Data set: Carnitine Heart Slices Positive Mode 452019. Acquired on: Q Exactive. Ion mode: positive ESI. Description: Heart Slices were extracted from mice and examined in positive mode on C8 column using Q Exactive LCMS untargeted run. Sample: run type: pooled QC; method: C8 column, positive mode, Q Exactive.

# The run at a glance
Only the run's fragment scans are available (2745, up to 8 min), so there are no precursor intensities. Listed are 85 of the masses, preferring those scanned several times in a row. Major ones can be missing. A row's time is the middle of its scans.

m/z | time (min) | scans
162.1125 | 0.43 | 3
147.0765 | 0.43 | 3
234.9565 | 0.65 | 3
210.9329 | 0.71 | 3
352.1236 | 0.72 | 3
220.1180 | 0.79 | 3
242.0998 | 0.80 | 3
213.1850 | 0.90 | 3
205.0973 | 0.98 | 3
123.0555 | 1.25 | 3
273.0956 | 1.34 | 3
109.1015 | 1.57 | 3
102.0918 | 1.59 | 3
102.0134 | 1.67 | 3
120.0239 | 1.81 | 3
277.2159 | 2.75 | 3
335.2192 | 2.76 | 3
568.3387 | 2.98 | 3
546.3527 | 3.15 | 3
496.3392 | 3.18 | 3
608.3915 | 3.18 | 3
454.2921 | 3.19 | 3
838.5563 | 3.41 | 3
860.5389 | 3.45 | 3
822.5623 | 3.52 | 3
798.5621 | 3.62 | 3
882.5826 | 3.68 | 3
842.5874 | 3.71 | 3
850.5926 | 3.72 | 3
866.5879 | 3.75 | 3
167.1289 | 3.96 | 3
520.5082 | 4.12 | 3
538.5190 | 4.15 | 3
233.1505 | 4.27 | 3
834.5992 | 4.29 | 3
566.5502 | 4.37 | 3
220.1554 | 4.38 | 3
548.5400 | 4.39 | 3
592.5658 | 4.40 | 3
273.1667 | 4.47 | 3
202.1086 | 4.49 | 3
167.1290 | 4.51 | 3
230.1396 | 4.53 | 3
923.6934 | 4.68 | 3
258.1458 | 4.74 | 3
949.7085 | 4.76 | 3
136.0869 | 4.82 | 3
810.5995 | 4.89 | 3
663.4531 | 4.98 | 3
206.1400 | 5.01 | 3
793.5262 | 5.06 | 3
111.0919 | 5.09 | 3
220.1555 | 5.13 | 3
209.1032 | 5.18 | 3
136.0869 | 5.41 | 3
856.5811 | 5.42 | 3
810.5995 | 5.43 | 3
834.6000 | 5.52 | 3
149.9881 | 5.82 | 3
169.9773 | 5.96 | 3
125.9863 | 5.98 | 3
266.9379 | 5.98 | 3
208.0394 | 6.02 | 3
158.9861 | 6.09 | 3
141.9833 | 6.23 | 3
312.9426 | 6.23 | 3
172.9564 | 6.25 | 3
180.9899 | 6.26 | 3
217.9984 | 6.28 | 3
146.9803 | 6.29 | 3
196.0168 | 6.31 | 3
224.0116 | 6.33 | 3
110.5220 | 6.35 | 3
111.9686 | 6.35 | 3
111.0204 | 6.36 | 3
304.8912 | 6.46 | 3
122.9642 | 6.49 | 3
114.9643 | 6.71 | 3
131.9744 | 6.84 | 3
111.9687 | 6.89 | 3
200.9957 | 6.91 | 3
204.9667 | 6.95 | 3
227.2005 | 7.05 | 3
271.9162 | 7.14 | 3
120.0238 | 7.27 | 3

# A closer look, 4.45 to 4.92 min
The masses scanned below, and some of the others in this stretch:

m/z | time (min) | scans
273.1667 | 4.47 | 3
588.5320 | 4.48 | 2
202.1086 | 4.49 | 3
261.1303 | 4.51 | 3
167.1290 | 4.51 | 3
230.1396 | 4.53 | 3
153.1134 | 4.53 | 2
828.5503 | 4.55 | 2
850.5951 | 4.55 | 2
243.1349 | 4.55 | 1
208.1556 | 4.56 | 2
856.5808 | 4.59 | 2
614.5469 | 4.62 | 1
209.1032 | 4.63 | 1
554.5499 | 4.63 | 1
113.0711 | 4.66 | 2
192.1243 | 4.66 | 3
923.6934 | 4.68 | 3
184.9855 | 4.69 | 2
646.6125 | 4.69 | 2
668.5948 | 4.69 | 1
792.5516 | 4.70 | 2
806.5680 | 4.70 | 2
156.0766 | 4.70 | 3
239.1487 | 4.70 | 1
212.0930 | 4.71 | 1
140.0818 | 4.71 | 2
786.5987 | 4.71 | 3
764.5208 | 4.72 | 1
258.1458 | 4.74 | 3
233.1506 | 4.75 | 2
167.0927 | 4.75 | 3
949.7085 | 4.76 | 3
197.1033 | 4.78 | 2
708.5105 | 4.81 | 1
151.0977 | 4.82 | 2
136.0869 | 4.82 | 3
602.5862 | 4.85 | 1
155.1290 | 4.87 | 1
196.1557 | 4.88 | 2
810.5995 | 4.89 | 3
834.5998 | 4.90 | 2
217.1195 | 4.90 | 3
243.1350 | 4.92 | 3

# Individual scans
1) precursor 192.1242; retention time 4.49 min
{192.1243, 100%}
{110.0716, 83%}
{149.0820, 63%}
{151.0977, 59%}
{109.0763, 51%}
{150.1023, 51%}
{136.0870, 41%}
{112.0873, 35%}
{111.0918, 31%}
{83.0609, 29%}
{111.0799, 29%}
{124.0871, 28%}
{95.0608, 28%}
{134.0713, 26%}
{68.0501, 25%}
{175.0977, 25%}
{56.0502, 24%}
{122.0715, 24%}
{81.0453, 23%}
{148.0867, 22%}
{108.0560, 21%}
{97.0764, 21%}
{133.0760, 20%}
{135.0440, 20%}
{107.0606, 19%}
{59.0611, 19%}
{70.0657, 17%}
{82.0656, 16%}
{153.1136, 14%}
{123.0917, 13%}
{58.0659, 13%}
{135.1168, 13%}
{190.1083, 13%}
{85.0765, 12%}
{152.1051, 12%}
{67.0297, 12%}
Ion formula C9H14N5+; adduct and structure open. Estimated probability 0.96.
Peaks:
  192.1243: C9H14N5+ (precursor)
  175.0977: C9H11N4+
  153.1136: C7H13N4+
  151.0977: C7H11N4+
  150.1023: C8H12N3+
  149.0820: C7H9N4+
  148.0867: C8H10N3+
  136.0870: C7H10N3+
  134.0713: C7H8N3+
  133.0760: C8H9N2+
  124.0871: C6H10N3+
  123.0917: C7H11N2+
  122.0715: C6H8N3+
  112.0873: C5H10N3+
  111.0918: C6H11N2+
  110.0716: C5H8N3+
  109.0763: C6H9N2+
  108.0560: C5H6N3+
  107.0606: C6H7N2+
  97.0764: C5H9N2+
  95.0608: C5H7N2+
  85.0765: C4H9N2+
  83.0609: C4H7N2+
  82.0656: C5H8N+
  81.0453: C4H5N2+
  70.0657: C4H8N+
  68.0501: C4H6N+
  67.0297: C3H3N2+
  59.0611: C2H7N2+
  58.0659: C3H8N+
  56.0502: C3H6N+

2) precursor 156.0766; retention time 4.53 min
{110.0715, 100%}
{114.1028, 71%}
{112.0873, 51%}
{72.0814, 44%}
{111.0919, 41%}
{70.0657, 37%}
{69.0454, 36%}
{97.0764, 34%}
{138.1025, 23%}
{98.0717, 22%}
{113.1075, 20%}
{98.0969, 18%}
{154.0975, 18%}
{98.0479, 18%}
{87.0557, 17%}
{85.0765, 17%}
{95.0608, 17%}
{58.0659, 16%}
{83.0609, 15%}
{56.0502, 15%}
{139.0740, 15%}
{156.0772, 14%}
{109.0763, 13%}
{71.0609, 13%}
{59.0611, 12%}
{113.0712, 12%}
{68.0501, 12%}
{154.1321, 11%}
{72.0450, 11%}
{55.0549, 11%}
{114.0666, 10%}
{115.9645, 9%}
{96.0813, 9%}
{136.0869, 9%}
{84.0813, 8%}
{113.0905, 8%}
[M+H]+ of C6H9N3O2; best candidate, uncertain: histidine, NC(Cc1c[nH]cn1)C(=O)O. Estimated probability 0.61.
Ranked candidates for C6H9N3O2 [M+H]+:
  histidine, NC(Cc1c[nH]cn1)C(=O)O, p=0.61
  something else, p=0.39
Peaks:
  156.0772: C6H10N3O2+ (precursor)
  139.0740: C6H9N3O+•
  114.0666: C4H8N3O+
  113.0712: C5H9N2O+
  112.0873: C5H10N3+
  110.0715: C5H8N3+
  98.0717: C4H8N3+
  97.0764: C5H9N2+
  95.0608: C5H7N2+
  87.0557: C3H7N2O+
  85.0765: C4H9N2+
  84.0813: C5H10N+
  83.0609: C4H7N2+
  72.0814: C4H10N+
  72.0450: C3H6NO+
  71.0609: C3H7N2+
  70.0657: C4H8N+
  69.0454: C3H5N2+
  68.0501: C4H6N+
  59.0611: C2H7N2+
  58.0659: C3H8N+
  56.0502: C3H6N+
  55.0549: C4H7+

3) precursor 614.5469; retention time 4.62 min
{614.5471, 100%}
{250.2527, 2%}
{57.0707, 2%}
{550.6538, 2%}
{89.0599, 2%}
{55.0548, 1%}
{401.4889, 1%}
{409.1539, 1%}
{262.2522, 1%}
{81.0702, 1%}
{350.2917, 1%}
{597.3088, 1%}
Tentatively the lipid Cer 38:2;O2 (C38H73NO3, [M+Na]+). Another ion of the same compound would help confirm this. Estimated probability 0.61.
Peaks:
  614.5471: C38H73NNaO3+ (precursor)
  262.2522: C16H33NNa+
  250.2527: C17H32N+
  81.0702: C6H9+
  57.0707: C4H9+
  55.0548: C4H7+

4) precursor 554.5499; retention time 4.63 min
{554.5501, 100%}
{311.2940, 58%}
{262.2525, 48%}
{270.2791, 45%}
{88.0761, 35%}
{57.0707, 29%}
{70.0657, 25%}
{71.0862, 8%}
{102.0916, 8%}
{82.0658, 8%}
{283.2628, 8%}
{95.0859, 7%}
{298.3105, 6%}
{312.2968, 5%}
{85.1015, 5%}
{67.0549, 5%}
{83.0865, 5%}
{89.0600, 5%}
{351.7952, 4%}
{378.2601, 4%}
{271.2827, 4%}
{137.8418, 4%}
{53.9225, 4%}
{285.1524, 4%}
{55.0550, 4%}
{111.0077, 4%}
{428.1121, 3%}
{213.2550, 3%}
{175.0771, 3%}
Ion formula C35H72NO3+; adduct and structure open. Estimated probability 0.99.
Peaks:
  554.5501: C35H72NO3+ (precursor)
  311.2940: C20H39O2+
  298.3105: C19H40NO+
  283.2628: C18H35O2+
  270.2791: C17H36NO+
  262.2525: C18H32N+
  95.0859: C7H11+
  85.1015: C6H13+
  83.0865: C6H11+
  71.0862: C5H11+
  67.0549: C5H7+
  57.0707: C4H9+
  55.0550: C4H7+

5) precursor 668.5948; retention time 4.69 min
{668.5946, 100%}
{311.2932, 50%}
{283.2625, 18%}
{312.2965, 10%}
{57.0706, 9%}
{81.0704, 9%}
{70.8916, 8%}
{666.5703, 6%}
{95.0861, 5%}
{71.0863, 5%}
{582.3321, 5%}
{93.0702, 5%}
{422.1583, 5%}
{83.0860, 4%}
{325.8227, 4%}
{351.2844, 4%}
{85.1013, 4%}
Ion formula C42H79NNaO3+; adduct and structure open. Another ion of the same compound would help confirm this.

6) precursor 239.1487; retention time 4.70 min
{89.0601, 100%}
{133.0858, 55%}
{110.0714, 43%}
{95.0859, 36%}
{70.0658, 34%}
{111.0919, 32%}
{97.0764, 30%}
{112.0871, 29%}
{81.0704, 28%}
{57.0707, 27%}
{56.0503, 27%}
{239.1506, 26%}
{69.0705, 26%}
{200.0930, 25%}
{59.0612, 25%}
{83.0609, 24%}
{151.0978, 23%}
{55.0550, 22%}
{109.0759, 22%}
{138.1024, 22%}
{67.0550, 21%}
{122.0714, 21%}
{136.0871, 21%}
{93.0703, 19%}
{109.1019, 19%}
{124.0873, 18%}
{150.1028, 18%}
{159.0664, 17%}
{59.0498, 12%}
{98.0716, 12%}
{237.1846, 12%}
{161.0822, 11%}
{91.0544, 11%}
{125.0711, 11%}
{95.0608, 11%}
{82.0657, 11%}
Fragments with one fitting formula: 150.1028 C8H12N3+, 138.1024 C7H12N3+, 136.0871 C7H10N3+, 125.0711 C6H9N2O+, 124.0873 C6H10N3+, 122.0714 C6H8N3+, 112.0871 C5H10N3+, 111.0919 C6H11N2+, 110.0714 C5H8N3+, 109.1019 C8H13+, 109.0759 C6H9N2+, 98.0716 C4H8N3+, 97.0764 C5H9N2+, 95.0859 C7H11+, 93.0703 C7H9+, 89.0601 C4H9O2+, 83.0609 C4H7N2+, 82.0657 C5H8N+, 81.0704 C6H9+, 70.0658 C4H8N+, 69.0705 C5H9+, 67.0550 C5H7+, 59.0612 C2H7N2+, 59.0498 C3H7O+, 57.0707 C4H9+, 56.0503 C3H6N+, 55.0550 C4H7+. Often a marker: 110.0714 (histidine immonium), 89.0601 (polyethylene glycol unit), 70.0658 (proline immonium); isomers are possible.

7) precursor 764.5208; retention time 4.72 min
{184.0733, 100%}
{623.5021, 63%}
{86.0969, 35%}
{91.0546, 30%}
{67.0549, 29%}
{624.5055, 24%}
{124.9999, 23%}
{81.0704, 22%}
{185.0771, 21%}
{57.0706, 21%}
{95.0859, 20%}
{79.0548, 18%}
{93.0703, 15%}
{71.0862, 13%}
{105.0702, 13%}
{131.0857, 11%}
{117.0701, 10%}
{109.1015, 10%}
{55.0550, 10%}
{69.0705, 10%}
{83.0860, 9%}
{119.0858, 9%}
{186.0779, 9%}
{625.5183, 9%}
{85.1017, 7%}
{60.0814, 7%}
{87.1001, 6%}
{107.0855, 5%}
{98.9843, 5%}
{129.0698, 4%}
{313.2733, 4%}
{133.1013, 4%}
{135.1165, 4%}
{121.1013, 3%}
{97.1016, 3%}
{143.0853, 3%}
Best ion formula, uncertain: C43H75NO8P+. Estimated probability 0.76. Class: Glycerophospholipids.
Peaks:
  625.5183: C41H69O4+
  184.0733: C5H15NO4P+
  131.0857: C10H11+
  129.0698: C10H9+
  124.9999: C2H6O4P+
  119.0858: C9H11+
  117.0701: C9H9+
  109.1015: C8H13+
  107.0855: C8H11+
  105.0702: C8H9+
  98.9843: H4O4P+
  95.0859: C7H11+
  93.0703: C7H9+
  91.0546: C7H7+
  86.0969: C5H12N+
  85.1017: C6H13+
  83.0860: C6H11+
  81.0704: C6H9+
  79.0548: C6H7+
  71.0862: C5H11+
  69.0705: C5H9+
  67.0549: C5H7+
  60.0814: C3H10N+
  57.0706: C4H9+
  55.0550: C4H7+

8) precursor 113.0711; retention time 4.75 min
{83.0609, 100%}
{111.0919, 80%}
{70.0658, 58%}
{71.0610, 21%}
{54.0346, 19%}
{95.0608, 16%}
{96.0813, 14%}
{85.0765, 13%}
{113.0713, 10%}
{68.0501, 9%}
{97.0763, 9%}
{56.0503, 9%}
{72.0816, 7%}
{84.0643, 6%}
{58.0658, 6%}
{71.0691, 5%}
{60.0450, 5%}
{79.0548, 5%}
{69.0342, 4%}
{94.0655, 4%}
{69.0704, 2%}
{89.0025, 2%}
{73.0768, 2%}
C5H9N2O+; most likely C5H8N2O as [M+H]+. No structure assigned. Estimated probability 0.73.
Ranked candidates for C5H8N2O [M+H]+:
  2H-pyrimidin-1-ylmethanol, OCN1C=CC=NC1, p=0.05
  3-(2-oxoethylamino)propanenitrile, N#CCCNCC=O, p=0.05
  something else, p=0.90
Peaks:
  113.0713: C5H9N2O+ (precursor)
  95.0608: C5H7N2+
  85.0765: C4H9N2+
  83.0609: C4H7N2+
  71.0610: C3H7N2+
  70.0658: C4H8N+
  69.0342: C4H5O+
  68.0501: C4H6N+
  60.0450: C2H6NO+
  58.0658: C3H8N+
  56.0503: C3H6N+
  54.0346: C3H4N+

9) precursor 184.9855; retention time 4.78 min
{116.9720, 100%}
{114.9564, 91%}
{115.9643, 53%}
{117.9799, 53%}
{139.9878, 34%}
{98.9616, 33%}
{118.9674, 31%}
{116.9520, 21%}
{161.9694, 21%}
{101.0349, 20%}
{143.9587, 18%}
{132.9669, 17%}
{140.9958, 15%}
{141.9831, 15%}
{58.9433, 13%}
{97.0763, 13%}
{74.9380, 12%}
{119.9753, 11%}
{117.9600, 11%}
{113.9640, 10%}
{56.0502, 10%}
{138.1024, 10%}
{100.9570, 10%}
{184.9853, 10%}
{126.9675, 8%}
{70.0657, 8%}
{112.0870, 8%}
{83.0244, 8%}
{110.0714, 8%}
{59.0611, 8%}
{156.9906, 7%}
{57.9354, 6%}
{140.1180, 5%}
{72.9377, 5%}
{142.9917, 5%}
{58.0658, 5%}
Likely inorganic or metal-containing ion. Estimated probability 0.80.

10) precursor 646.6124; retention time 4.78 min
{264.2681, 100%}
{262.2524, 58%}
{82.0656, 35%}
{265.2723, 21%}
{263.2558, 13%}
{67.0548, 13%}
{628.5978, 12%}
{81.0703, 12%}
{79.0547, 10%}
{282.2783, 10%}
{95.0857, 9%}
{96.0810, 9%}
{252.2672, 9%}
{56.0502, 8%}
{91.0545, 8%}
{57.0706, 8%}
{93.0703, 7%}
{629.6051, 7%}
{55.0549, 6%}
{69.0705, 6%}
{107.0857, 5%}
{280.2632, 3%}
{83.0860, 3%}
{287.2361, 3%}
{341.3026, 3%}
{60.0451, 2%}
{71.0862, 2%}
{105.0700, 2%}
ceramide; Cer 42:3;O2; C42H79NO3; [M+H]+.
Peaks:
  107.0857: C8H11+
  96.0810: C6H10N+
  95.0857: C7H11+
  93.0703: C7H9+
  91.0545: C7H7+
  82.0656: C5H8N+
  81.0703: C6H9+
  79.0547: C6H7+
  69.0705: C5H9+
  67.0548: C5H7+
  57.0706: C4H9+
  56.0502: C3H6N+
  55.0549: C4H7+

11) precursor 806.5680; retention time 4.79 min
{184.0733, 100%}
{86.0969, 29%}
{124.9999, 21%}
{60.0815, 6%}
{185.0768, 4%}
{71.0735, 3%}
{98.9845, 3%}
Fragments are those of a phosphatidylcholine. Mass fits PC 38:6, C46H80NO8P, as [M+H]+.
Peaks:
  184.0733: C5H15NO4P+
  124.9999: C2H6O4P+
  86.0969: C5H12N+
  60.0815: C3H10N+

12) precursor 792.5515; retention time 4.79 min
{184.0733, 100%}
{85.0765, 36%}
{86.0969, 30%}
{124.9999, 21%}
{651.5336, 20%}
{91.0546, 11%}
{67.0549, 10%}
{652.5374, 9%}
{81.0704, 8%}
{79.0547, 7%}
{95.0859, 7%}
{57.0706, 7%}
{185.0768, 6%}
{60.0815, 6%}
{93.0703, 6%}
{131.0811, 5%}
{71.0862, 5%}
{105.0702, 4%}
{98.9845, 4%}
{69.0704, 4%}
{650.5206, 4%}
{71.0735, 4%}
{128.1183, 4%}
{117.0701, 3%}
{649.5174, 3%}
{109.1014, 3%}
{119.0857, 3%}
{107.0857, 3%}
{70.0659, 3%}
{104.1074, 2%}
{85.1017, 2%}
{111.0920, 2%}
Best ion formula, uncertain: C45H79NO8P+. Estimated probability 0.85. Class: Glycerophospholipids.
Peaks:
  184.0733: C5H15NO4P+
  124.9999: C2H6O4P+
  105.0702: C8H9+
  95.0859: C7H11+
  93.0703: C7H9+
  91.0546: C7H7+
  86.0969: C5H12N+
  81.0704: C6H9+
  79.0547: C6H7+
  71.0862: C5H11+
  67.0549: C5H7+
  60.0815: C3H10N+
  57.0706: C4H9+

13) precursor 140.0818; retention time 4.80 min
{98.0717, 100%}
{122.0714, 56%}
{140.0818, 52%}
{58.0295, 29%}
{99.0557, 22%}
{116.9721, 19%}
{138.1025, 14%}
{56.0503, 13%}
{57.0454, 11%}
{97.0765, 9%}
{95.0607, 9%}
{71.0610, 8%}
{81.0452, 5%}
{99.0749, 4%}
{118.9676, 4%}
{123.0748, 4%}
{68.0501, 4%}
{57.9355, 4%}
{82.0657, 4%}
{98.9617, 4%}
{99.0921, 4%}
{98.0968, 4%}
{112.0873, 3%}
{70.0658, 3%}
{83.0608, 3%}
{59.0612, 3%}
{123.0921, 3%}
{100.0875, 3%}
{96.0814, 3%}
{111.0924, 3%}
C6H10N3O+; most likely C6H9N3O as [M+H]+. No structure assigned. Estimated probability 0.86.
Peaks:
  140.0818: C6H10N3O+ (precursor)
  122.0714: C6H8N3+
  99.0557: C4H7N2O+
  98.0717: C4H8N3+
  97.0765: C5H9N2+
  95.0607: C5H7N2+
  81.0452: C4H5N2+
  71.0610: C3H7N2+
  68.0501: C4H6N+
  58.0295: C2H4NO+
  57.0454: C2H5N2+
  56.0503: C3H6N+

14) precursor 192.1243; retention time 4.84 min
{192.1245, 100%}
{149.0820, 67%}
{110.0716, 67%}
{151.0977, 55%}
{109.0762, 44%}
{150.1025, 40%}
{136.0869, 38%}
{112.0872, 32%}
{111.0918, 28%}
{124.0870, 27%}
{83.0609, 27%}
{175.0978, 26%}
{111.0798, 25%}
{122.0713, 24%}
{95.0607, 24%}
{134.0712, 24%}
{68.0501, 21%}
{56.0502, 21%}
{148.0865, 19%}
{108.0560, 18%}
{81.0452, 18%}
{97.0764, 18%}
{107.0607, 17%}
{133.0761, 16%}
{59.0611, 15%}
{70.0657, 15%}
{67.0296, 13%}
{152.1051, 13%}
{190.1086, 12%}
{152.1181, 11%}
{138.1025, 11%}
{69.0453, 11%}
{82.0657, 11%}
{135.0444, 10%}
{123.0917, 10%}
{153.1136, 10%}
Best ion formula, uncertain: C9H14N5+. Estimated probability 0.88.
Peaks:
  192.1245: C9H14N5+ (precursor)
  175.0978: C9H11N4+
  153.1136: C7H13N4+
  152.1181: C8H14N3+
  151.0977: C7H11N4+
  150.1025: C8H12N3+
  149.0820: C7H9N4+
  148.0865: C8H10N3+
  138.1025: C7H12N3+
  136.0869: C7H10N3+
  134.0712: C7H8N3+
  133.0761: C8H9N2+
  124.0870: C6H10N3+
  123.0917: C7H11N2+
  122.0713: C6H8N3+
  112.0872: C5H10N3+
  111.0918: C6H11N2+
  110.0716: C5H8N3+
  109.0762: C6H9N2+
  108.0560: C5H6N3+
  107.0607: C6H7N2+
  97.0764: C5H9N2+
  95.0607: C5H7N2+
  83.0609: C4H7N2+
  82.0657: C5H8N+
  81.0452: C4H5N2+
  70.0657: C4H8N+
  69.0453: C3H5N2+
  68.0501: C4H6N+
  67.0296: C3H3N2+
  59.0611: C2H7N2+
  56.0502: C3H6N+

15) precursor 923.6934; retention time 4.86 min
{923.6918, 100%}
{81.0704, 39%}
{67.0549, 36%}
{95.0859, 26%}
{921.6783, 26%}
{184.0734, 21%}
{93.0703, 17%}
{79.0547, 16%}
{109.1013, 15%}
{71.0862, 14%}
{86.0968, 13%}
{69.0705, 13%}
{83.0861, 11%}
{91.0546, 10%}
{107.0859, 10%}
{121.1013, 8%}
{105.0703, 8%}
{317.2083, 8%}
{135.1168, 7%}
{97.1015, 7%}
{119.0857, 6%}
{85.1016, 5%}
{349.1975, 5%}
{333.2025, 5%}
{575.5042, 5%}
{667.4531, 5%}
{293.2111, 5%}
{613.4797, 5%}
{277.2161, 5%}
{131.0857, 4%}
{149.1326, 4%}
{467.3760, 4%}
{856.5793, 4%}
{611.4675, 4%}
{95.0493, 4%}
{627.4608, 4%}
Fragments with one fitting formula: 149.1326 C11H17+, 135.1168 C10H15+, 131.0857 C10H11+, 121.1013 C9H13+, 119.0857 C9H11+, 109.1013 C8H13+, 107.0859 C8H11+, 105.0703 C8H9+, 97.1015 C7H13+, 95.0859 C7H11+, 95.0493 C6H7O+, 93.0703 C7H9+, 91.0546 C7H7+, 86.0968 C5H12N+, 85.1016 C6H13+, 83.0861 C6H11+, 81.0704 C6H9+, 79.0547 C6H7+, 71.0862 C5H11+, 69.0705 C5H9+, 67.0549 C5H7+. Often a marker: 91.0546 (benzyl or tropylium); isomers are possible.

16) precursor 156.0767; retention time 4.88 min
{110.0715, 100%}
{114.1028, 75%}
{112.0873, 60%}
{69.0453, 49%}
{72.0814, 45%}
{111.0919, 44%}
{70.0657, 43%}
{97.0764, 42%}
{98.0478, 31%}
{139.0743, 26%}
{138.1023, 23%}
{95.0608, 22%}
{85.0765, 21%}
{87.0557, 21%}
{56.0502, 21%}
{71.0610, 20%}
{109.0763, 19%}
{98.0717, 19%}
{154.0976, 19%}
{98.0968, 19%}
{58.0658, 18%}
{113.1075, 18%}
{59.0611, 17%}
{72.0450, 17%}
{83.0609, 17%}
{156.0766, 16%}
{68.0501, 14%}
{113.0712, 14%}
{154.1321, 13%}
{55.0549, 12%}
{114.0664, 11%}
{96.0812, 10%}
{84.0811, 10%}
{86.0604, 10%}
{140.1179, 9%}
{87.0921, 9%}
[M+H]+ of C6H9N3O2; best candidate, uncertain: histidine, NC(Cc1c[nH]cn1)C(=O)O. Estimated probability 0.61.
Ranked candidates for C6H9N3O2 [M+H]+:
  histidine, NC(Cc1c[nH]cn1)C(=O)O, p=0.61
  something else, p=0.39
Peaks:
  156.0766: C6H10N3O2+ (precursor)
  139.0743: C6H9N3O+•
  114.0664: C4H8N3O+
  113.0712: C5H9N2O+
  112.0873: C5H10N3+
  110.0715: C5H8N3+
  98.0717: C4H8N3+
  97.0764: C5H9N2+
  95.0608: C5H7N2+
  87.0557: C3H7N2O+
  86.0604: C4H8NO+
  85.0765: C4H9N2+
  84.0811: C5H10N+
  83.0609: C4H7N2+
  72.0814: C4H10N+
  72.0450: C3H6NO+
  71.0610: C3H7N2+
  70.0657: C4H8N+
  69.0453: C3H5N2+
  68.0501: C4H6N+
  59.0611: C2H7N2+
  58.0658: C3H8N+
  56.0502: C3H6N+
  55.0549: C4H7+

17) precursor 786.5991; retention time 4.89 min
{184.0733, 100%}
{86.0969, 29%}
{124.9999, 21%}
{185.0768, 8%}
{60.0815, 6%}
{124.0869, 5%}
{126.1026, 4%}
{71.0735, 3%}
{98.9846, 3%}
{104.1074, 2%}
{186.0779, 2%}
phosphatidylcholine; PC 36:2; C44H84NO8P; [M+H]+.
Peaks:
  184.0733: C5H15NO4P+
  124.9999: C2H6O4P+
  86.0969: C5H12N+
  60.0815: C3H10N+

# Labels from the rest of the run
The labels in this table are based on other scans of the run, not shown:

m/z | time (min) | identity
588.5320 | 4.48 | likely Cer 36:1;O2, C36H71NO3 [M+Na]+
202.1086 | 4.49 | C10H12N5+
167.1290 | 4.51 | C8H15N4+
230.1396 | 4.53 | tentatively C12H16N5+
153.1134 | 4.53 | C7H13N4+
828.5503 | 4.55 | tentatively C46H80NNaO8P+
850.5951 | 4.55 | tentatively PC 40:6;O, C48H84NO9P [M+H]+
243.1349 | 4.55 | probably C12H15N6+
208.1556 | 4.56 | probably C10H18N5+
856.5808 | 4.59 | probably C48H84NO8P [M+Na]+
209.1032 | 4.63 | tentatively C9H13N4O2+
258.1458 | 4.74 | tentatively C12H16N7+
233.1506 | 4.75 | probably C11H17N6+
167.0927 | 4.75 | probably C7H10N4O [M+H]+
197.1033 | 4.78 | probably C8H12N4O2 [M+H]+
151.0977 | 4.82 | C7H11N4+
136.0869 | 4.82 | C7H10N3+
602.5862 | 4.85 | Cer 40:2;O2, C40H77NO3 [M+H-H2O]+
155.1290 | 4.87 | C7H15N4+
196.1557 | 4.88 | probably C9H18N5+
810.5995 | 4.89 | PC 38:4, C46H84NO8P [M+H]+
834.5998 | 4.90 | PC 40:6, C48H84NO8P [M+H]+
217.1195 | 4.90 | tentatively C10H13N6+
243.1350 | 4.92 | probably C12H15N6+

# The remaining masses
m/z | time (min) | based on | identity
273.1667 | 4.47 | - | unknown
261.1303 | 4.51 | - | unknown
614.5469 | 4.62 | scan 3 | tentatively Cer 38:2;O2, C38H73NO3 [M+Na]+
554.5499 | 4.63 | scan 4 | C35H72NO3+
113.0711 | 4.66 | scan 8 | probably C5H8N2O [M+H]+
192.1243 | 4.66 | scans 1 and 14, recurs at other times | C9H14N5+ (perhaps background, or a peak's tail)
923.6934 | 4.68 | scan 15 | unknown
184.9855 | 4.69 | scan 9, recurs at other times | probably an inorganic or metal-containing ion (perhaps background, or a peak's tail)
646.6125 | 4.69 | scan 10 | Cer 42:3;O2, C42H79NO3 [M+H]+
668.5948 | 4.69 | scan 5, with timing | probably [M+Na]+ of the molecule that gives 646.6125 (Cer 42:3;O2)
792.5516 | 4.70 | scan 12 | tentatively C45H79NO8P+
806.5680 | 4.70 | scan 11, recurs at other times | PC 38:6, C46H80NO8P [M+H]+ (perhaps background, or a peak's tail)
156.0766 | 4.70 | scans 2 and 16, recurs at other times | tentatively histidine, C6H9N3O2 [M+H]+ (perhaps background, or a peak's tail)
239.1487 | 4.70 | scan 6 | unknown
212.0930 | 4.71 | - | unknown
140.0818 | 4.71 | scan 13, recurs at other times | probably C6H9N3O [M+H]+ (perhaps background, or a peak's tail)
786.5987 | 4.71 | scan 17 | PC 36:2, C44H84NO8P [M+H]+
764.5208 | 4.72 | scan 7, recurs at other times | tentatively C43H75NO8P+ (perhaps background, or a peak's tail)
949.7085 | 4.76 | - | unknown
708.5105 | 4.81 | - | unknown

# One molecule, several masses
- At 4.69 min, 2 masses probably come from one molecule, Cer 42:3;O2 (C42H79NO3): 646.6125 [M+H]+ and 668.5948 [M+Na]+.